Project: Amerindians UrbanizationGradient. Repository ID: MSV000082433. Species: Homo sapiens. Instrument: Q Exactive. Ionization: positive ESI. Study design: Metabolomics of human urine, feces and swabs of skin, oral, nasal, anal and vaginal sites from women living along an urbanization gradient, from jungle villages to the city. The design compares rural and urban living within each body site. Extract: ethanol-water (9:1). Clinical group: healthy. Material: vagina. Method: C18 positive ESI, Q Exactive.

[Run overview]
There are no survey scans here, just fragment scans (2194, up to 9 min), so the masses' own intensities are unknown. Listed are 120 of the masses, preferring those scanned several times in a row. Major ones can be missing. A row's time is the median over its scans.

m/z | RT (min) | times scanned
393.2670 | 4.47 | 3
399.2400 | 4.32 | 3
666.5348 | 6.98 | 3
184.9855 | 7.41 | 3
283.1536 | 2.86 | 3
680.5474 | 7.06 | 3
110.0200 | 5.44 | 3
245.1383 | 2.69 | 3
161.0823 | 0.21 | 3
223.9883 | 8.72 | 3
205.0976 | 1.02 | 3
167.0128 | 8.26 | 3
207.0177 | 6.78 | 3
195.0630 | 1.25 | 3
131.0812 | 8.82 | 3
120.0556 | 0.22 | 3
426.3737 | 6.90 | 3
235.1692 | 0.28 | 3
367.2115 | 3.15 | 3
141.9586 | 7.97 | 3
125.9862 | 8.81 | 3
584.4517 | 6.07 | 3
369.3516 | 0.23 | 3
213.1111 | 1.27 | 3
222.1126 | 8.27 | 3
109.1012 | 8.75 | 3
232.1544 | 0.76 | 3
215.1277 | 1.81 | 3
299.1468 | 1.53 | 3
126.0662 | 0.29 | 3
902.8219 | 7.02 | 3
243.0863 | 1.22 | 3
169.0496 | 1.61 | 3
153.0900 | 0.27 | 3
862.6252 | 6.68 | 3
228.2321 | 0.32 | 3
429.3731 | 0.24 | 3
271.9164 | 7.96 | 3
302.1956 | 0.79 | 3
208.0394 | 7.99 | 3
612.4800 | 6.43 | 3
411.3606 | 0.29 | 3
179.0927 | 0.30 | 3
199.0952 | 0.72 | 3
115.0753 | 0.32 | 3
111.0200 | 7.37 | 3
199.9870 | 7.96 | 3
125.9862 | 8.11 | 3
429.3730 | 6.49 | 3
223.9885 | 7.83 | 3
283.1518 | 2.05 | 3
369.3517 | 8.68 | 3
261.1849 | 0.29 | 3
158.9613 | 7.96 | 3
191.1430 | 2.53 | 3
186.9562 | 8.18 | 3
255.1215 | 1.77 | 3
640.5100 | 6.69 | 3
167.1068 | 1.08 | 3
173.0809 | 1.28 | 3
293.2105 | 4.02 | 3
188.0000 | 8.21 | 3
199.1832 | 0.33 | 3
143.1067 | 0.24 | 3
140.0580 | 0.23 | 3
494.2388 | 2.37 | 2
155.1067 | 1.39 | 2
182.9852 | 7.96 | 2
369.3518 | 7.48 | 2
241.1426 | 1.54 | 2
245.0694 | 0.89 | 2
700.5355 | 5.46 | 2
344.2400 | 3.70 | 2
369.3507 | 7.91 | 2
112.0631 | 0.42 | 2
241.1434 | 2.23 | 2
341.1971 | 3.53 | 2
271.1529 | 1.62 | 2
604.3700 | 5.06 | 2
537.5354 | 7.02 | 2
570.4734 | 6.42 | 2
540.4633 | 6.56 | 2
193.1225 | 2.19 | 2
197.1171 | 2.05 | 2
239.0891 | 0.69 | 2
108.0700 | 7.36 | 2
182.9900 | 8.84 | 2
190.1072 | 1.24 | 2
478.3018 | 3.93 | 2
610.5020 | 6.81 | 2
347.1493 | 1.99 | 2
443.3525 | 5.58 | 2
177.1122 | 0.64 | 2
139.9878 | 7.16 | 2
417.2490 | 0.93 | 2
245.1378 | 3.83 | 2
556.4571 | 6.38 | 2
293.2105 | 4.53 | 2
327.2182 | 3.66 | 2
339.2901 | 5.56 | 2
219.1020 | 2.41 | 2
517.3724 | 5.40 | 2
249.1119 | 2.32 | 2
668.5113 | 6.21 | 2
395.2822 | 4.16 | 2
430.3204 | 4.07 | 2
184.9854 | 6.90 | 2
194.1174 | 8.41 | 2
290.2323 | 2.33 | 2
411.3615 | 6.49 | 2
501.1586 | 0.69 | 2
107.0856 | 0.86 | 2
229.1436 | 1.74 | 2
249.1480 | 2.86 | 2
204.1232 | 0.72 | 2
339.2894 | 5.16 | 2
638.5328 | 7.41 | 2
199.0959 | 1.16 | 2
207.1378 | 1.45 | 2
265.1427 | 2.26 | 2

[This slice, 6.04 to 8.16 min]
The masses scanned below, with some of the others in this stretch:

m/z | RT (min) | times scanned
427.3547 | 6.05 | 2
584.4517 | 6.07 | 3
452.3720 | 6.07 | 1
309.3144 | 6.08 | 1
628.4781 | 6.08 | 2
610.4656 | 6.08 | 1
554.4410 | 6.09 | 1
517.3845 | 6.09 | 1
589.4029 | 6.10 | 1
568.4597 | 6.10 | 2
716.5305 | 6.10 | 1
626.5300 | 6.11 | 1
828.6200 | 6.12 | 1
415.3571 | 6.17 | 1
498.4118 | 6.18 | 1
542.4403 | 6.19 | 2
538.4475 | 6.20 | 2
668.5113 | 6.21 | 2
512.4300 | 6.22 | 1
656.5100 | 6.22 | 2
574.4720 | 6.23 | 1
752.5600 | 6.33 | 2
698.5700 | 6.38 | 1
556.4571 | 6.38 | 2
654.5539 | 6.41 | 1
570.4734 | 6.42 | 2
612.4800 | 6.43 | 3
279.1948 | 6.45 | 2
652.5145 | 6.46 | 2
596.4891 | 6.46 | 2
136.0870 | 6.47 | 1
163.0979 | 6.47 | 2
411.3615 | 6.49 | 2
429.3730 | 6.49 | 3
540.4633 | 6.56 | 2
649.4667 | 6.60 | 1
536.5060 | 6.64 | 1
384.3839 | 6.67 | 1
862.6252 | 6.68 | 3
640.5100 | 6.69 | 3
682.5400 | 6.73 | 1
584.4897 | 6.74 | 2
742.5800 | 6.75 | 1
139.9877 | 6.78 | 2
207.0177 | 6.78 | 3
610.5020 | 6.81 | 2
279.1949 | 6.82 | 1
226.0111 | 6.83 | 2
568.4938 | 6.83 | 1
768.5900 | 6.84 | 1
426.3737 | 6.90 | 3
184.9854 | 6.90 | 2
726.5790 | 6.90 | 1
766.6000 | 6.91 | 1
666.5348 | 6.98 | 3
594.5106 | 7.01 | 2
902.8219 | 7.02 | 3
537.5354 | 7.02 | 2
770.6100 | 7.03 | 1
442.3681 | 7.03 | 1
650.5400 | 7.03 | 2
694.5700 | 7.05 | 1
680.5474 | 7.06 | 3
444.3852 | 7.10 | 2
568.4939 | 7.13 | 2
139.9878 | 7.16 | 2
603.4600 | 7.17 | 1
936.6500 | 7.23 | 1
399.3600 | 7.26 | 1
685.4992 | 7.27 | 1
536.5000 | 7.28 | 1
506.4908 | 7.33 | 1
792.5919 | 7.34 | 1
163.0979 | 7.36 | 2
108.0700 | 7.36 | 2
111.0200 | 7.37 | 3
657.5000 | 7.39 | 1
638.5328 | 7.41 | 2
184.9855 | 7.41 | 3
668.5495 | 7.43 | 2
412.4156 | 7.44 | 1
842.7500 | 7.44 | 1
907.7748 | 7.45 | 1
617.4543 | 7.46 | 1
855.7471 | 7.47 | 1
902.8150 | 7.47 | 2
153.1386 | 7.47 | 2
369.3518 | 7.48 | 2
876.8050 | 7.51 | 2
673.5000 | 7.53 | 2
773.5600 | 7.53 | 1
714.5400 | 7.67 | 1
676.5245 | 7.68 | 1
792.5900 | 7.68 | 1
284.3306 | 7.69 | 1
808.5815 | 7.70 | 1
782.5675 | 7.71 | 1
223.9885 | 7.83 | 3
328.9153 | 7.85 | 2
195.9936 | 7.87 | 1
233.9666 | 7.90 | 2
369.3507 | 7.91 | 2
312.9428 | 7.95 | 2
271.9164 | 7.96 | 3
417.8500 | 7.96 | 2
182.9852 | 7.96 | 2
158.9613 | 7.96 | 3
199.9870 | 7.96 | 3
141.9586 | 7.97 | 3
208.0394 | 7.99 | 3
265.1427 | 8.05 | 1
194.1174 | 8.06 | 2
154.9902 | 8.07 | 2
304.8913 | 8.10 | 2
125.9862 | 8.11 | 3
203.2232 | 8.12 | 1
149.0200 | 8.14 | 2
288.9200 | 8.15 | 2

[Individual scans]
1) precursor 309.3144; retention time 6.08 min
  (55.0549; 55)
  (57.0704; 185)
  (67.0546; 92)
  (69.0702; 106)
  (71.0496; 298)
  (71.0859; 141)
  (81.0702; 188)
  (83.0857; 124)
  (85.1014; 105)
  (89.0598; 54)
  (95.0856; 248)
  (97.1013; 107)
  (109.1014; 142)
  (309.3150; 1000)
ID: A weak lead: FOH 21:2, C21H40O, [M+H]+. Estimated probability 0.52.
Fragment ions:
309.3150 = precursor
109.1014 = C8H13+
97.1013 = C7H13+
95.0856 = C7H11+
85.1014 = C6H13+
83.0857 = C6H11+
81.0702 = C6H9+
71.0859 = C5H11+
71.0496 = C4H7O+
69.0702 = C5H9+
67.0546 = C5H7+
57.0704 = C4H9+
55.0549 = C4H7+

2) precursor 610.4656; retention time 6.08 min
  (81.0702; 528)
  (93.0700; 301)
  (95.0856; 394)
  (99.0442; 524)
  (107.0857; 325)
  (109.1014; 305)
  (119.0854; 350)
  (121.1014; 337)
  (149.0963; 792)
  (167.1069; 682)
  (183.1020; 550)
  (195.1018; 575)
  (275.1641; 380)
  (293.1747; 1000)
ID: C35H64NO7+; most likely C35H60O7 as [M+NH4]+. No structure assigned. Estimated probability 0.75.
Structure candidates for C35H60O7 [M+NH4]+, most likely first:
CCCCCCCCCCCCC(O)C1CCC(C(O)CCCCC(=O)CC2CCCC(CC3=CC(C)OC3=O)O2)O1: 0.20
CCCCCCCCCCCCC(O)C1CCC(C(O)CCCCCC(=O)C=CCCC(O)CC2=CC(C)OC2=O)O1: 0.03
other: 0.77
Fragment ions:
293.1747 = C17H25O4+
275.1641 = C17H23O3+
195.1018 = C11H15O3+
183.1020 = C10H15O3+
167.1069 = C10H15O2+
149.0963 = C10H13O+
119.0854 = C9H11+
109.1014 = C8H13+
107.0857 = C8H11+
99.0442 = C5H7O2+
95.0856 = C7H11+
93.0700 = C7H9+
81.0702 = C6H9+

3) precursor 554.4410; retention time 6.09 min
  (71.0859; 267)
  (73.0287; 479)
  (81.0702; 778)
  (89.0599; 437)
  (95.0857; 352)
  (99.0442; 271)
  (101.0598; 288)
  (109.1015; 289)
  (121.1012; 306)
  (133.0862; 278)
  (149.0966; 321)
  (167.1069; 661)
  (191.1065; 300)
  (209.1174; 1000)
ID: Tentative composition C32H60NO6+. Another ion of the same compound would help confirm this. Estimated probability 0.63.
Fragment ions:
209.1174 = C12H17O3+
191.1065 = C12H15O2+
167.1069 = C10H15O2+
149.0966 = C10H13O+
109.1015 = C8H13+
101.0598 = C5H9O2+
99.0442 = C5H7O2+
95.0857 = C7H11+
81.0702 = C6H9+
73.0287 = C3H5O2+
71.0859 = C5H11+

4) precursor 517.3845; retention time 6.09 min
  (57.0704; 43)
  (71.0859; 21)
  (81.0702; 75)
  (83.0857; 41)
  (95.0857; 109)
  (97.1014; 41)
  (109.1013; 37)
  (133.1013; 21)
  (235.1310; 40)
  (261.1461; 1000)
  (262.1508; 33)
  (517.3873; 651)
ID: C30H54NaO5+; most likely C30H54O5 as [M+Na]+. No structure assigned. A better scan would help confirm this. Estimated probability 0.81.
Fragment ions:
517.3873 = precursor
261.1461 = C14H22NaO3+
235.1310 = C12H20NaO3+
97.1014 = C7H13+
95.0857 = C7H11+
83.0857 = C6H11+
81.0702 = C6H9+
57.0704 = C4H9+

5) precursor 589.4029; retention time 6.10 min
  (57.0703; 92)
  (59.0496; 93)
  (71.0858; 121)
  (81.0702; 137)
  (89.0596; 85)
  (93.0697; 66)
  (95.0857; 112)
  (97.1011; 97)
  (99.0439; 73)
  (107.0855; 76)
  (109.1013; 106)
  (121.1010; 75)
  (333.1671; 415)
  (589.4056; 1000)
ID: Low-mass fragments fit 109.1013 C8H13+, 107.0855 C8H11+, 97.1011 C7H13+, 95.0857 C7H11+, 93.0697 C7H9+, 89.0596 C4H9O2+, 81.0702 C6H9+, 71.0858 C5H11+, 59.0496 C3H7O+, 57.0703 C4H9+. Possible markers: 89.0596 (polyethylene glycol unit). Formula: undetermined. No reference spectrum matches.

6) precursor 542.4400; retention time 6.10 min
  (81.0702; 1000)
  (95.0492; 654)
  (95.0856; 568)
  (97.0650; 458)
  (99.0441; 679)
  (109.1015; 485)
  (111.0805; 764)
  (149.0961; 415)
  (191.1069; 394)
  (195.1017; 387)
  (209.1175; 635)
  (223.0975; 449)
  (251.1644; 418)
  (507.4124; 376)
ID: Tentative composition C31H60NO6+. Estimated probability 0.51.
Fragment ions:
251.1644 = C15H23O3+
223.0975 = C12H15O4+
209.1175 = C12H17O3+
195.1017 = C11H15O3+
191.1069 = C12H15O2+
149.0961 = C10H13O+
111.0805 = C7H11O+
109.1015 = C8H13+
99.0441 = C5H7O2+
97.0650 = C6H9O+
95.0856 = C7H11+
95.0492 = C6H7O+
81.0702 = C6H9+

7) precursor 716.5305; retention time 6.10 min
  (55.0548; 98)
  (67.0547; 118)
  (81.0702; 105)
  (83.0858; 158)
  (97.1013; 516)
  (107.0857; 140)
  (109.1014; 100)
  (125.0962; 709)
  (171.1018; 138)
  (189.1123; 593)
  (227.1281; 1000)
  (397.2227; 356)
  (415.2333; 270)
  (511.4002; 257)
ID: Tentative composition C39H74NO10+.
Fragment ions:
511.4002 = C30H55O6+
415.2333 = C21H35O8+
227.1281 = C12H19O4+
189.1123 = C9H17O4+
171.1018 = C9H15O3+
109.1014 = C8H13+
107.0857 = C8H11+
97.1013 = C7H13+
83.0858 = C6H11+
81.0702 = C6H9+
67.0547 = C5H7+
55.0548 = C4H7+

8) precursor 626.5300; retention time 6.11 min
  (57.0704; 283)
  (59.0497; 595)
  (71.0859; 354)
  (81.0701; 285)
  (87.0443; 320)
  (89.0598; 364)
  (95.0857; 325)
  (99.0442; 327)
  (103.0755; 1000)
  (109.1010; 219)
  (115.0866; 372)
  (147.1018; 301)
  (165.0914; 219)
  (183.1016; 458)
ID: Low-mass fragments fit 147.1018 C7H15O3+, 115.0866 C5H11N2O+, 109.1010 C8H13+, 95.0857 C7H11+, 89.0598 C4H9O2+, 87.0443 C4H7O2+, 81.0701 C6H9+, 71.0859 C5H11+, 59.0497 C3H7O+, 57.0704 C4H9+. Possible markers: 89.0598 (polyethylene glycol unit). Formula: undetermined. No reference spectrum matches.

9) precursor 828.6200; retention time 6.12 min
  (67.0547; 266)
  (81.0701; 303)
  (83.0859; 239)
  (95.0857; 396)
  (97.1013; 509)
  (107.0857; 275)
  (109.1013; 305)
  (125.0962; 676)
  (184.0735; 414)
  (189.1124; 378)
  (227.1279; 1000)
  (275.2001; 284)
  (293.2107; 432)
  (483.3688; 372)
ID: Low-mass fragments fit 109.1013 C8H13+, 107.0857 C8H11+, 97.1013 C7H13+, 95.0857 C7H11+, 83.0859 C6H11+, 81.0701 C6H9+, 67.0547 C5H7+. Formula: undetermined. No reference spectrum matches.

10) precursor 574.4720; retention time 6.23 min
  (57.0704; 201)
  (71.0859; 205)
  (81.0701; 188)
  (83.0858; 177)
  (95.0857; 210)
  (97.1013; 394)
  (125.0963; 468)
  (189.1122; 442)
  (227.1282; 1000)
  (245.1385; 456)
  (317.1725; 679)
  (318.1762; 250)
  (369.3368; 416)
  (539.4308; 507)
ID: Low-mass fragments fit 97.1013 C7H13+, 95.0857 C7H11+, 83.0858 C6H11+, 81.0701 C6H9+, 71.0859 C5H11+, 57.0704 C4H9+. Formula: undetermined. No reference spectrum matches.

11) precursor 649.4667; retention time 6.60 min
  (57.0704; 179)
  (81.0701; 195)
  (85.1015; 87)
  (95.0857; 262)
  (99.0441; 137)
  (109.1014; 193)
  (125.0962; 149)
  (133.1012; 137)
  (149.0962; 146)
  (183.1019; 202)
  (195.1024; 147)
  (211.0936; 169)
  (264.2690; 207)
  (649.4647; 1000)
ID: Tentative composition C36H66NaO8+.
Fragment ions:
649.4647 = precursor
211.0936 = C9H16NaO4+
195.1024 = C11H15O3+
183.1019 = C10H15O3+
149.0962 = C10H13O+
109.1014 = C8H13+
99.0441 = C5H7O2+
95.0857 = C7H11+
85.1015 = C6H13+
81.0701 = C6H9+
57.0704 = C4H9+

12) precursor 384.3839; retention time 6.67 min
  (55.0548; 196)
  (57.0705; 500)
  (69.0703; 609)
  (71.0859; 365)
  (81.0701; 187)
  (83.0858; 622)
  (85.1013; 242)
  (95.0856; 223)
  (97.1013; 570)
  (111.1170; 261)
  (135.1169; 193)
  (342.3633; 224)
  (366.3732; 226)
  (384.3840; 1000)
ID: Composition C24H50NO2+; not identified further. Estimated probability 0.93. Likely class: Fatty Acyls.
Fragment ions:
384.3840 = precursor
366.3732 = C24H48NO+ (H2O lost)
135.1169 = C10H15+
111.1170 = C8H15+
97.1013 = C7H13+
95.0856 = C7H11+
85.1013 = C6H13+
83.0858 = C6H11+
81.0701 = C6H9+
71.0859 = C5H11+
69.0703 = C5H9+
57.0705 = C4H9+
55.0548 = C4H7+

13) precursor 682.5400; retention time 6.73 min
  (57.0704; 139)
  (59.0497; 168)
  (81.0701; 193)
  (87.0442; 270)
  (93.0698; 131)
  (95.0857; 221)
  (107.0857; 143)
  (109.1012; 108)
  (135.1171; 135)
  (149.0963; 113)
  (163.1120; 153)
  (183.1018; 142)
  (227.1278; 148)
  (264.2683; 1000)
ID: Ranked ion formulas (unconfirmed): C43H72NO5+, score 0.69. Top candidate: [M+NH4]+ of C43H68O5. If C43H72NO5+: assigned ions: 264.2683 C18H34N+, 227.1278 C12H19O4+, 183.1018 C10H15O3+, 163.1120 C11H15O+, 149.0963 C10H13O+, 135.1171 C10H15+, 109.1012 C8H13+, 107.0857 C8H11+, 95.0857 C7H11+, 93.0698 C7H9+, 87.0442 C4H7O2+, 81.0701 C6H9+, 59.0497 C3H7O+, 57.0704 C4H9+. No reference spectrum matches.

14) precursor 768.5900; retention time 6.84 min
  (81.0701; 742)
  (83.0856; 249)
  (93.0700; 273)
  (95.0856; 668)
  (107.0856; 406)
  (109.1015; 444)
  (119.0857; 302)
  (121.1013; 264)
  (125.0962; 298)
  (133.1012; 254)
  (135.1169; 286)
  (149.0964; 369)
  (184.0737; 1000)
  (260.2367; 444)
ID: Lipid: PC O-36:4 (C44H82NO7P, [M+H]+).
Fragment ions:
260.2367 = C18H30N+
184.0737 = C5H15NO4P+
149.0964 = C10H13O+
135.1169 = C10H15+
119.0857 = C9H11+
109.1015 = C8H13+
107.0856 = C8H11+
95.0856 = C7H11+
93.0700 = C7H9+
83.0856 = C6H11+
81.0701 = C6H9+

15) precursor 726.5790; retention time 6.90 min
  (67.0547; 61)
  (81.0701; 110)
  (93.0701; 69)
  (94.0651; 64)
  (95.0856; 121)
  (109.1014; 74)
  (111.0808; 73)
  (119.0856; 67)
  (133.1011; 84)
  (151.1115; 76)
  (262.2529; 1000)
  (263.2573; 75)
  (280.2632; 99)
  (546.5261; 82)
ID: Ranked ion formulas (unconfirmed): C42H81NO6P+, score 0.74. Top candidate: [M+H]+ of C42H80NO6P. If C42H81NO6P+: fragment formulas: 546.5261 C36H68NO2+, 280.2632 C18H34NO+, 262.2529 C18H32N+, 151.1115 C10H15O+, 119.0856 C9H11+, 111.0808 C7H11O+, 109.1014 C8H13+, 95.0856 C7H11+, 94.0651 C6H8N+, 93.0701 C7H9+, 81.0701 C6H9+, 67.0547 C5H7+. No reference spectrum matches.

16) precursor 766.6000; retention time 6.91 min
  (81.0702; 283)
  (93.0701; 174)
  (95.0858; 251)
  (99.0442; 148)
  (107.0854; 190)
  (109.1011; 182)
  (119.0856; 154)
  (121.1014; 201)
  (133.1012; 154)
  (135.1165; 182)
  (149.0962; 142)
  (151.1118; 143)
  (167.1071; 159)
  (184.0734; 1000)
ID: Low-mass fragments fit 135.1165 C10H15+, 119.0856 C9H11+, 109.1011 C8H13+, 107.0854 C8H11+, 95.0858 C7H11+, 93.0701 C7H9+, 81.0702 C6H9+. Formula: undetermined. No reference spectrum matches.

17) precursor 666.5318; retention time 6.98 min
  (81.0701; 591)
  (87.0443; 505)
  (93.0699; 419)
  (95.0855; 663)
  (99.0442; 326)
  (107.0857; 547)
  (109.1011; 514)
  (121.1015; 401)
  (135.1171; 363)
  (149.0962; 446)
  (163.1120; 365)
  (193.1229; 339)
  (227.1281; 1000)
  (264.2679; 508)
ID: Composition C39H72NO7+; not identified further. Estimated probability 0.90.
Fragment ions:
264.2679 = C18H34N+
227.1281 = C12H19O4+
193.1229 = C12H17O2+
163.1120 = C11H15O+
149.0962 = C10H13O+
135.1171 = C10H15+
109.1011 = C8H13+
107.0857 = C8H11+
99.0442 = C5H7O2+
95.0855 = C7H11+
93.0699 = C7H9+
87.0443 = C4H7O2+
81.0701 = C6H9+

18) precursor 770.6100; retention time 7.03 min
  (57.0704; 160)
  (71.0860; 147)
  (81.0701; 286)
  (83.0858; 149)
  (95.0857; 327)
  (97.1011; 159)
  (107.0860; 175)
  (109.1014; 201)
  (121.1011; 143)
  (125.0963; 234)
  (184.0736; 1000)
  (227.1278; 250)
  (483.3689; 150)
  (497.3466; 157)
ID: ether phosphatidylcholine; PC O-36:3; C44H84NO7P; [M+H]+. Only the total of carbons and double bonds is known.
Fragment ions:
227.1278 = C12H19O4+
184.0736 = C5H15NO4P+
109.1014 = C8H13+
107.0860 = C8H11+
97.1011 = C7H13+
95.0857 = C7H11+
83.0858 = C6H11+
81.0701 = C6H9+
71.0860 = C5H11+
57.0704 = C4H9+

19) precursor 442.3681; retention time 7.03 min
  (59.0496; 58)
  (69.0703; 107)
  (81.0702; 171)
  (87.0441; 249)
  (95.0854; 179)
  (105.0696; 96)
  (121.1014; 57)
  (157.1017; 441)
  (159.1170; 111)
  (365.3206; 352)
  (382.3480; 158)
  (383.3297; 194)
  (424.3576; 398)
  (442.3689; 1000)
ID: Composition C29H48NO2+; not identified further. Estimated probability 0.92.
Fragment ions:
442.3689 = precursor
424.3576 = C29H46NO+ (H2O lost)
383.3297 = C27H43O+ (C2H5NO lost)
382.3480 = C27H44N+ (C2H4O2 lost)
365.3206 = C27H41+ (C2H7NO2 lost)
159.1170 = C12H15+
157.1017 = C12H13+
105.0696 = C8H9+
95.0854 = C7H11+
87.0441 = C4H7O2+
81.0702 = C6H9+
69.0703 = C5H9+
59.0496 = C3H7O+

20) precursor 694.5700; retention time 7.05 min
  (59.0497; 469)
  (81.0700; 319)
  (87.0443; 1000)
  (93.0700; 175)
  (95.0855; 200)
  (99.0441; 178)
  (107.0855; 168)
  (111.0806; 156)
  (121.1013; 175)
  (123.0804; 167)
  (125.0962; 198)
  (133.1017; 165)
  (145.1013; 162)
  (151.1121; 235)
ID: Low-mass fragments fit 151.1121 C10H15O+, 145.1013 C11H13+, 107.0855 C8H11+, 95.0855 C7H11+, 93.0700 C7H9+, 87.0443 C4H7O2+, 81.0700 C6H9+, 59.0497 C3H7O+. Formula: undetermined. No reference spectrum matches.

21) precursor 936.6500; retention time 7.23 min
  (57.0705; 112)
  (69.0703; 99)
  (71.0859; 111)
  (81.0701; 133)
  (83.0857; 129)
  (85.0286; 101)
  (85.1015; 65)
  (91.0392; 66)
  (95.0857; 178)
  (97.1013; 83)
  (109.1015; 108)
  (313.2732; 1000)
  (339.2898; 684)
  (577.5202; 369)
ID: Low-mass fragments fit 109.1015 C8H13+, 97.1013 C7H13+, 95.0857 C7H11+, 91.0392 C3H7O3+, 85.1015 C6H13+, 85.0286 C4H5O2+, 83.0857 C6H11+, 81.0701 C6H9+, 71.0859 C5H11+, 69.0703 C5H9+, 57.0705 C4H9+. Formula: undetermined. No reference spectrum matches.

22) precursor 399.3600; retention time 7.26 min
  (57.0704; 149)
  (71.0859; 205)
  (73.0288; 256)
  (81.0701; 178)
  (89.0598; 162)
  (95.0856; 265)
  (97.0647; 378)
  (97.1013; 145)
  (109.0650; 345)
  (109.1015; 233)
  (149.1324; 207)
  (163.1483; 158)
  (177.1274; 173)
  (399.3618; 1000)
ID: C28H47O+; most likely C28H46O as [M+H]+. No structure assigned. Estimated probability 0.92.
Structure candidates for C28H46O [M+H]+, most likely first:
campest-4-en-3-one, CC(C)C(C)CCC(C)C1CCC2C3CCC4=CC(=O)CCC4(C)C3CCC12C: 0.08
CC(C)CCCC(C)C1CCC2C3C(C)C=C4CC(=O)CCC4(C)C3CCC12C: 0.04
other: 0.88
Fragment ions:
399.3618 = precursor
177.1274 = C12H17O+
163.1483 = C12H19+
149.1324 = C11H17+
109.1015 = C8H13+
109.0650 = C7H9O+
97.1013 = C7H13+
97.0647 = C6H9O+
95.0856 = C7H11+
81.0701 = C6H9+
71.0859 = C5H11+
57.0704 = C4H9+

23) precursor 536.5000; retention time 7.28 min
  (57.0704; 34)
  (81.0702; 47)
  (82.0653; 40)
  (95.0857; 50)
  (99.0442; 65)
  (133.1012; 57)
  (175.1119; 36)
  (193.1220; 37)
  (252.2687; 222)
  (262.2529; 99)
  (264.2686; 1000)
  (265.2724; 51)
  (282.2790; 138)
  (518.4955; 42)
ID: C34H66NO3+; most likely C34H65NO3 as [M+H]+. No structure assigned. Estimated probability 0.93.
Fragment ions:
518.4955 = C34H64NO2+ (H2O lost)
282.2790 = C18H36NO+
264.2686 = C18H34N+
262.2529 = C18H32N+
252.2687 = C17H34N+
99.0442 = C5H7O2+
95.0857 = C7H11+
81.0702 = C6H9+

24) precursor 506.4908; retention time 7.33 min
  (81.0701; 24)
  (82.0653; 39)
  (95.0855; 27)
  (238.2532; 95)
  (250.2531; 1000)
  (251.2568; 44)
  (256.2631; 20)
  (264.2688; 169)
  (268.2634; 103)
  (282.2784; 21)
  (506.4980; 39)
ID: C33H64NO2+; most likely C33H65NO3 as [M+H-H2O]+. No structure assigned. Estimated probability 0.99.
Fragment ions:
506.4980 = precursor
268.2634 = C17H34NO+
264.2688 = C18H34N+
250.2531 = C17H32N+
238.2532 = C16H32N+

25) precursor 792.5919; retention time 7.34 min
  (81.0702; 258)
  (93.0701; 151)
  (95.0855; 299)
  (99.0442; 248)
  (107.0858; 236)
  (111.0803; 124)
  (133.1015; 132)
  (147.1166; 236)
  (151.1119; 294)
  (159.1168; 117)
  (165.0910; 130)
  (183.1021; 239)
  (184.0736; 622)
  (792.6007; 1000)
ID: Lipid: PC O-38:6 (C46H82NO7P, [M+H]+). Sum composition; the individual chains are not resolved.
Fragment ions:
184.0736 = C5H15NO4P+
183.1021 = C10H15O3+
165.0910 = C10H13O2+
159.1168 = C12H15+
151.1119 = C10H15O+
147.1166 = C11H15+
111.0803 = C7H11O+
107.0858 = C8H11+
99.0442 = C5H7O2+
95.0855 = C7H11+
93.0701 = C7H9+
81.0702 = C6H9+

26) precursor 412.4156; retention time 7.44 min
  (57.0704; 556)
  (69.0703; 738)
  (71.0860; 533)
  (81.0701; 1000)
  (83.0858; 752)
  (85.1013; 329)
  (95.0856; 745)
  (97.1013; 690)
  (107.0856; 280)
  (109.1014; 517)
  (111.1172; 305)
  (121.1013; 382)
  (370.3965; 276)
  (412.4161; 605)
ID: Tentative composition C26H54NO2+. Estimated probability 0.81.
Fragment ions:
412.4161 = precursor
111.1172 = C8H15+
109.1014 = C8H13+
107.0856 = C8H11+
97.1013 = C7H13+
95.0856 = C7H11+
85.1013 = C6H13+
83.0858 = C6H11+
81.0701 = C6H9+
71.0860 = C5H11+
69.0703 = C5H9+
57.0704 = C4H9+

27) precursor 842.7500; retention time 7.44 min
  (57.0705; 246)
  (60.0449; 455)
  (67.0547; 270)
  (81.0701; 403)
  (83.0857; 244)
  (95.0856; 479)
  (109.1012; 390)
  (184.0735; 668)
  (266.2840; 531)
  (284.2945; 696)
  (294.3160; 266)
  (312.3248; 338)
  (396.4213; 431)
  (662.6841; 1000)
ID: Mass differences fit C6H12O6 to 662.6841. Low-mass fragments fit 109.1012 C8H13+, 95.0856 C7H11+, 83.0857 C6H11+, 81.0701 C6H9+, 67.0547 C5H7+, 60.0449 C2H6NO+, 57.0705 C4H9+. Formula: undetermined. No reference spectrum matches.

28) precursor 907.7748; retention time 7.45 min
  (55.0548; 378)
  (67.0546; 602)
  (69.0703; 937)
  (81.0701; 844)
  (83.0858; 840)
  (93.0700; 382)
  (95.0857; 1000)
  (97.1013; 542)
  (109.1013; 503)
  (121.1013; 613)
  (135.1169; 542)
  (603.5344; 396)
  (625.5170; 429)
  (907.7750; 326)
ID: Probably CAR 20:1, C27H51NO4, as [2M+H]+. Another ion of the same compound would help confirm this. Estimated probability 0.79.
Fragment ions:
907.7750 = precursor
625.5170 = C36H69N2O6+
135.1169 = C10H15+
109.1013 = C8H13+
97.1013 = C7H13+
95.0857 = C7H11+
93.0700 = C7H9+
83.0858 = C6H11+
81.0701 = C6H9+
69.0703 = C5H9+
67.0546 = C5H7+
55.0548 = C4H7+

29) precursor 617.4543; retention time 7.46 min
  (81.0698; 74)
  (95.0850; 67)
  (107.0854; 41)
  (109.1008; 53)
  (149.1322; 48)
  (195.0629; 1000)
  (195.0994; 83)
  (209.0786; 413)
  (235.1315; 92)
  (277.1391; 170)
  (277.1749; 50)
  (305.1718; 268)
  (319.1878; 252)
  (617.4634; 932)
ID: Low-mass fragments fit 109.1008 C8H13+, 95.0850 C7H11+, 81.0698 C6H9+. Formula: undetermined. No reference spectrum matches.

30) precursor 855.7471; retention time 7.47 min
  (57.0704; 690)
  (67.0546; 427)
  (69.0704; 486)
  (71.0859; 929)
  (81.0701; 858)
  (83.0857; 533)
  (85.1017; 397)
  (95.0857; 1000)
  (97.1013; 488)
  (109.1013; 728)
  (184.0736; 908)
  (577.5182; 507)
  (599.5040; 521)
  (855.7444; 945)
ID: Low-mass fragments fit 109.1013 C8H13+, 97.1013 C7H13+, 95.0857 C7H11+, 85.1017 C6H13+, 83.0857 C6H11+, 81.0701 C6H9+, 71.0859 C5H11+, 69.0704 C5H9+, 67.0546 C5H7+, 57.0704 C4H9+. Formula: undetermined. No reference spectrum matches.

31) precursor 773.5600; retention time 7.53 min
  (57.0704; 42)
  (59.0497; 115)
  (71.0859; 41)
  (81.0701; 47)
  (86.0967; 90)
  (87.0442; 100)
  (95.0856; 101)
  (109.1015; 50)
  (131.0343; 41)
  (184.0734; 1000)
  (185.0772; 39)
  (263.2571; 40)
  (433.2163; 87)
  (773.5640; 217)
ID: Low-mass fragments fit 109.1015 C8H13+, 95.0856 C7H11+, 87.0442 C4H7O2+, 86.0967 C5H12N+, 59.0497 C3H7O+. Formula: undetermined. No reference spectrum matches.

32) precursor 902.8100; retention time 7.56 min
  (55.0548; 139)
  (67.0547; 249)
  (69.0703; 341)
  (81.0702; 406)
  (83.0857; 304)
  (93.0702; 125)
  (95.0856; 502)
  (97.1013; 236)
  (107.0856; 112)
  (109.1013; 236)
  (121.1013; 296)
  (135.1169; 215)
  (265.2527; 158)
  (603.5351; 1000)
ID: C57H108NO6+; most likely C57H104O6 as [M+NH4]+. No structure assigned. Estimated probability 0.99.
Fragment ions:
603.5351 = C39H71O4+
265.2527 = C18H33O+
135.1169 = C10H15+
109.1013 = C8H13+
107.0856 = C8H11+
97.1013 = C7H13+
95.0856 = C7H11+
93.0702 = C7H9+
83.0857 = C6H11+
81.0702 = C6H9+
69.0703 = C5H9+
67.0547 = C5H7+
55.0548 = C4H7+

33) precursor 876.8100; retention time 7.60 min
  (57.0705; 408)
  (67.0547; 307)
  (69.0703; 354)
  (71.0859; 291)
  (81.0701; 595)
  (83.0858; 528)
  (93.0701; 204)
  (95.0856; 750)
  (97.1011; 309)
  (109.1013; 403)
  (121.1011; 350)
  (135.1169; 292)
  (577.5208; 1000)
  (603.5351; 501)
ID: Low-mass fragments fit 135.1169 C10H15+, 109.1013 C8H13+, 97.1011 C7H13+, 95.0856 C7H11+, 93.0701 C7H9+, 83.0858 C6H11+, 81.0701 C6H9+, 71.0859 C5H11+, 69.0703 C5H9+, 67.0547 C5H7+, 57.0705 C4H9+. Formula: undetermined. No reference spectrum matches.

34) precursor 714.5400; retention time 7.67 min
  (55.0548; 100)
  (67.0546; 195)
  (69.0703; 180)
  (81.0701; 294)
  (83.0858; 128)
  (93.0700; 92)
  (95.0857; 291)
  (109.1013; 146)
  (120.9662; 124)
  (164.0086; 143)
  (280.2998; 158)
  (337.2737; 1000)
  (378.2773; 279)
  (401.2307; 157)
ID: Composition C40H77NO7P+; not identified further. Estimated probability 0.98. Likely class: Glycerophospholipids.
Fragment ions:
401.2307 = C20H36NO5P+•
337.2737 = C21H37O3+
280.2998 = C19H38N+
109.1013 = C8H13+
95.0857 = C7H11+
93.0700 = C7H9+
83.0858 = C6H11+
81.0701 = C6H9+
69.0703 = C5H9+
67.0546 = C5H7+
55.0548 = C4H7+

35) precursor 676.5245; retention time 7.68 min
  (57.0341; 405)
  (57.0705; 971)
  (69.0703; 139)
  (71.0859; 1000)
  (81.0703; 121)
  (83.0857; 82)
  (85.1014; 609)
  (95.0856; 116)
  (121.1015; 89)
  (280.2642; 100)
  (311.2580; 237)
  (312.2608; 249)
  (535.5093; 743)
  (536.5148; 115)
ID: Tentative composition C37H75NO7P+. Estimated probability 0.80.
Fragment ions:
535.5093 = C35H67O3+
311.2580 = C19H35O3+
280.2642 = C18H34NO+
95.0856 = C7H11+
85.1014 = C6H13+
83.0857 = C6H11+
81.0703 = C6H9+
71.0859 = C5H11+
69.0703 = C5H9+
57.0705 = C4H9+
57.0341 = C3H5O+

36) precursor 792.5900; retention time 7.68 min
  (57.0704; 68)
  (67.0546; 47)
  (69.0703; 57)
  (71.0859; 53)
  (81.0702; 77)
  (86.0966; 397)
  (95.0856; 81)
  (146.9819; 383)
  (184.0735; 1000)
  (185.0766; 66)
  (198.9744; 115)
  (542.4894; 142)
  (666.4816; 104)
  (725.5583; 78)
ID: Probably PC O-38:6, C46H82NO7P, as [M+H]+. Estimated probability 0.88.
Fragment ions:
184.0735 = C5H15NO4P+
95.0856 = C7H11+
86.0966 = C5H12N+
81.0702 = C6H9+
71.0859 = C5H11+
69.0703 = C5H9+
67.0546 = C5H7+
57.0704 = C4H9+

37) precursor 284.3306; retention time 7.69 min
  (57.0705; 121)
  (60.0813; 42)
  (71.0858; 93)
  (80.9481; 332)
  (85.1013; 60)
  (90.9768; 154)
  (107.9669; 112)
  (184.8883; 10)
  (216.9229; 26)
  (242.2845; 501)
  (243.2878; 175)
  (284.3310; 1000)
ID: Mass differences fit C3H6 to 242.2845. Low-mass fragments fit 85.1013 C6H13+, 71.0858 C5H11+, 60.0813 C3H10N+, 57.0705 C4H9+. Formula: undetermined. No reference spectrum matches.

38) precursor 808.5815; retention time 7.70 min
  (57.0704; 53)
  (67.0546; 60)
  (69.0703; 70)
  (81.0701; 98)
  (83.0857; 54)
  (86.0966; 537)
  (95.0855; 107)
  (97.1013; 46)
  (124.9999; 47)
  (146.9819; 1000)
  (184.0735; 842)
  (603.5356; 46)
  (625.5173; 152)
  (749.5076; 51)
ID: Tentative composition C44H84NNaO8P+. Estimated probability 0.52.
Fragment ions:
749.5076 = C41H75NaO8P+ (C3H9N lost)
146.9819 = C2H5NaO4P+
97.1013 = C7H13+
95.0855 = C7H11+
86.0966 = C5H12N+
83.0857 = C6H11+
81.0701 = C6H9+
69.0703 = C5H9+
67.0546 = C5H7+
57.0704 = C4H9+

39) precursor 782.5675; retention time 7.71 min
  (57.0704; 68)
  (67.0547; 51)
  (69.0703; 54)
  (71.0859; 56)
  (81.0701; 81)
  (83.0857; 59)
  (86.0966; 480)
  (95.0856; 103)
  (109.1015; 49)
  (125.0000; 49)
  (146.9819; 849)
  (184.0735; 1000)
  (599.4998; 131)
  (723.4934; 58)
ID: Composition C42H82NNaO8P+; not identified further. Estimated probability 0.95.
Fragment ions:
723.4934 = C39H73NaO8P+ (C3H9N lost)
599.4998 = C37H68NaO4+
146.9819 = C2H5NaO4P+
109.1015 = C8H13+
95.0856 = C7H11+
86.0966 = C5H12N+
83.0857 = C6H11+
81.0701 = C6H9+
71.0859 = C5H11+
69.0703 = C5H9+
67.0547 = C5H7+
57.0704 = C4H9+

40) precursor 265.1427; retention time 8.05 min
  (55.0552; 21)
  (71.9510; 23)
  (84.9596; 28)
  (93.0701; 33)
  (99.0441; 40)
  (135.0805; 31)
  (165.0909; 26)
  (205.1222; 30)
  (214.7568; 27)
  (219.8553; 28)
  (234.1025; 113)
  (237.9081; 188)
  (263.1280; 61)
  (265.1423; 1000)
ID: Mass differences fit C2H4O2 to 205.1222. Low-mass fragments fit 93.0701 C7H9+, 55.0552 C4H7+. Formula: undetermined. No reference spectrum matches.

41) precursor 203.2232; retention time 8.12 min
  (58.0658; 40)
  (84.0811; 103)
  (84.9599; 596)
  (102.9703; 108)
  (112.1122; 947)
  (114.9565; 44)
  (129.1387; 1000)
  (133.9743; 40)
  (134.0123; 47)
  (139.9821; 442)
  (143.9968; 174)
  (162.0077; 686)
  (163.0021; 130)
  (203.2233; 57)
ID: Likely Spermine, NCCCNCCCCNCCCN (C10H26N4, [M+H]+). Some main peaks are unassigned, so the spectrum may be mixed.

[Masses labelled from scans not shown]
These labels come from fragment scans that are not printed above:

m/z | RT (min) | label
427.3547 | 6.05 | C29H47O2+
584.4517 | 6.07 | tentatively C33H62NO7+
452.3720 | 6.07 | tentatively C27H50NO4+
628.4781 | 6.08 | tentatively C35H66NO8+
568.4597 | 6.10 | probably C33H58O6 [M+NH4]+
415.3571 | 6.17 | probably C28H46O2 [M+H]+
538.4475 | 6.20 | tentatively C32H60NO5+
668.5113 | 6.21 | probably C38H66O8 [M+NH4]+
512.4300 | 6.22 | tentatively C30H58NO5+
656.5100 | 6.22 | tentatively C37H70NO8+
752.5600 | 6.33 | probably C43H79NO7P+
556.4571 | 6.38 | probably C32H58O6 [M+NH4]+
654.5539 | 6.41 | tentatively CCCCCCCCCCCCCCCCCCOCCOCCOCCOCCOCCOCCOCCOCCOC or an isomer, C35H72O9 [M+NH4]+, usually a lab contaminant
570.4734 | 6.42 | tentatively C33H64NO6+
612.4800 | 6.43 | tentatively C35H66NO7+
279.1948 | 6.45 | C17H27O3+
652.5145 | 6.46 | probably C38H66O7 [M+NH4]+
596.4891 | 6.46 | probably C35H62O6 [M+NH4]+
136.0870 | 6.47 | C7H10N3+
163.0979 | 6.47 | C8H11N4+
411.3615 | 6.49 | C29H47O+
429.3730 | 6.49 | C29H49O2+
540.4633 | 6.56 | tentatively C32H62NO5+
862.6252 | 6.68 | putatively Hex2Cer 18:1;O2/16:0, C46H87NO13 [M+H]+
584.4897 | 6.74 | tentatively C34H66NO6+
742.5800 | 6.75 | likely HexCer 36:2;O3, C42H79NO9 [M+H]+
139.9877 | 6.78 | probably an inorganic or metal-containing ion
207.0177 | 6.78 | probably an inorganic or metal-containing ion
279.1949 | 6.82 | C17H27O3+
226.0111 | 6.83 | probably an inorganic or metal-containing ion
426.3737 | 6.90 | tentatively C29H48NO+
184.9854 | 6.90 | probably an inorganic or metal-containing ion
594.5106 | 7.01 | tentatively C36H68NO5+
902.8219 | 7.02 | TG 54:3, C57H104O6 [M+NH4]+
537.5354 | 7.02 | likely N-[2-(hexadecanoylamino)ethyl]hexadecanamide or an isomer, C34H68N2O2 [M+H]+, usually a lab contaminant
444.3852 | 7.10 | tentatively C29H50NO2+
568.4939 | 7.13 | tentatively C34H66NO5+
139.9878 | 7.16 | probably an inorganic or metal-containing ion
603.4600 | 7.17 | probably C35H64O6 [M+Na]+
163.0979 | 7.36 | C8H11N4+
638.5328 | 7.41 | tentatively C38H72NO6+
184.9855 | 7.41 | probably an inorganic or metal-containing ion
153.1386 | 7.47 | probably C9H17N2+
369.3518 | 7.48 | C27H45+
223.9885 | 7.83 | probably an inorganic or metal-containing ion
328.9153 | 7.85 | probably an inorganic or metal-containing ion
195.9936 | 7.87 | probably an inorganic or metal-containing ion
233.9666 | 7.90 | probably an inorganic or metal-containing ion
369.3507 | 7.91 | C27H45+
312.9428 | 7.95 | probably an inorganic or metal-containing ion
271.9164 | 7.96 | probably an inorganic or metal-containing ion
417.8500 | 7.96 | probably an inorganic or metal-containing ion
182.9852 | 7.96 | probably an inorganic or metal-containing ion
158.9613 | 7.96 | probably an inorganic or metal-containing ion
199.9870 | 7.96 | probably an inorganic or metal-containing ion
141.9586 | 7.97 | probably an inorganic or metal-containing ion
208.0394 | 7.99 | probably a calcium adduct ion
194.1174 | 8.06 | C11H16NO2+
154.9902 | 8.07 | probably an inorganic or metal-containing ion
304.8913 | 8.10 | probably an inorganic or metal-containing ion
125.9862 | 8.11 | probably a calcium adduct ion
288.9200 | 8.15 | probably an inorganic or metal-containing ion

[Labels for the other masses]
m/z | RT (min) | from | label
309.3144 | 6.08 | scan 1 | tentatively FOH 21:2, C21H40O [M+H]+
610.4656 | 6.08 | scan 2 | probably C35H60O7 [M+NH4]+
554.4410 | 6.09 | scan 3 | tentatively C32H60NO6+
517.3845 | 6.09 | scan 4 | probably C30H54O5 [M+Na]+
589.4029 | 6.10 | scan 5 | unknown
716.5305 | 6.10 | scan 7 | tentatively C39H74NO10+
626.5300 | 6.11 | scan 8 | unknown
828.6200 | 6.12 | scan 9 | unknown
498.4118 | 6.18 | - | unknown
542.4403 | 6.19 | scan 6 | tentatively C31H60NO6+
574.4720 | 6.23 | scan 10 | unknown
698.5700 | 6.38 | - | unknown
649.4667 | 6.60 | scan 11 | tentatively C36H66NaO8+
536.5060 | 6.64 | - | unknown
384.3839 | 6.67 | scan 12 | C24H50NO2+
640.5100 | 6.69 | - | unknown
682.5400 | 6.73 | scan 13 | unknown
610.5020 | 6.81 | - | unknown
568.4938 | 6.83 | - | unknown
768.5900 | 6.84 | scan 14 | PC O-36:4, C44H82NO7P [M+H]+
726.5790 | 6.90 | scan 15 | unknown
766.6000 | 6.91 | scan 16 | unknown
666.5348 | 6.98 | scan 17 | C39H72NO7+
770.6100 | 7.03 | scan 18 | PC O-36:3, C44H84NO7P [M+H]+
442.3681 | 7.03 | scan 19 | C29H48NO2+
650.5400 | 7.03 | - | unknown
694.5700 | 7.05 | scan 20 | unknown
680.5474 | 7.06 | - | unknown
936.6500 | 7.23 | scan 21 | unknown
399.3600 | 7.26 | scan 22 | probably C28H46O [M+H]+
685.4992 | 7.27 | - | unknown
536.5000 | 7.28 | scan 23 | probably C34H65NO3 [M+H]+
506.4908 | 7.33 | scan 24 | probably C33H65NO3 [M+H-H2O]+
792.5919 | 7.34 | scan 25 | PC O-38:6, C46H82NO7P [M+H]+
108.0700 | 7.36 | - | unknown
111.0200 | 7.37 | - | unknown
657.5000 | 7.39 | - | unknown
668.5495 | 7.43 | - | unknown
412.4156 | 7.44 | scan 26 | tentatively C26H54NO2+
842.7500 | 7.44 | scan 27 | unknown
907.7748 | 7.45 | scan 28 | likely CAR 20:1, C27H51NO4 [2M+H]+
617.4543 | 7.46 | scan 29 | unknown
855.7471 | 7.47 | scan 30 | unknown
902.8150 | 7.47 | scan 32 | probably C57H104O6 [M+NH4]+
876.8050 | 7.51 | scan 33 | unknown
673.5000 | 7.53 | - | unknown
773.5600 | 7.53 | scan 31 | unknown
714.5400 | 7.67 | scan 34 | C40H77NO7P+
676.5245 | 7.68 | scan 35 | tentatively C37H75NO7P+
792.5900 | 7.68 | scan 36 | likely PC O-38:6, C46H82NO7P [M+H]+
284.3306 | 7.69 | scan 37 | unknown
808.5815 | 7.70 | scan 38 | tentatively C44H84NNaO8P+
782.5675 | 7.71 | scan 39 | C42H82NNaO8P+
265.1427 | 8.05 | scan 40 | unknown
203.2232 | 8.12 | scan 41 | likely Spermine, C10H26N4 [M+H]+ (the spectrum may be mixed)
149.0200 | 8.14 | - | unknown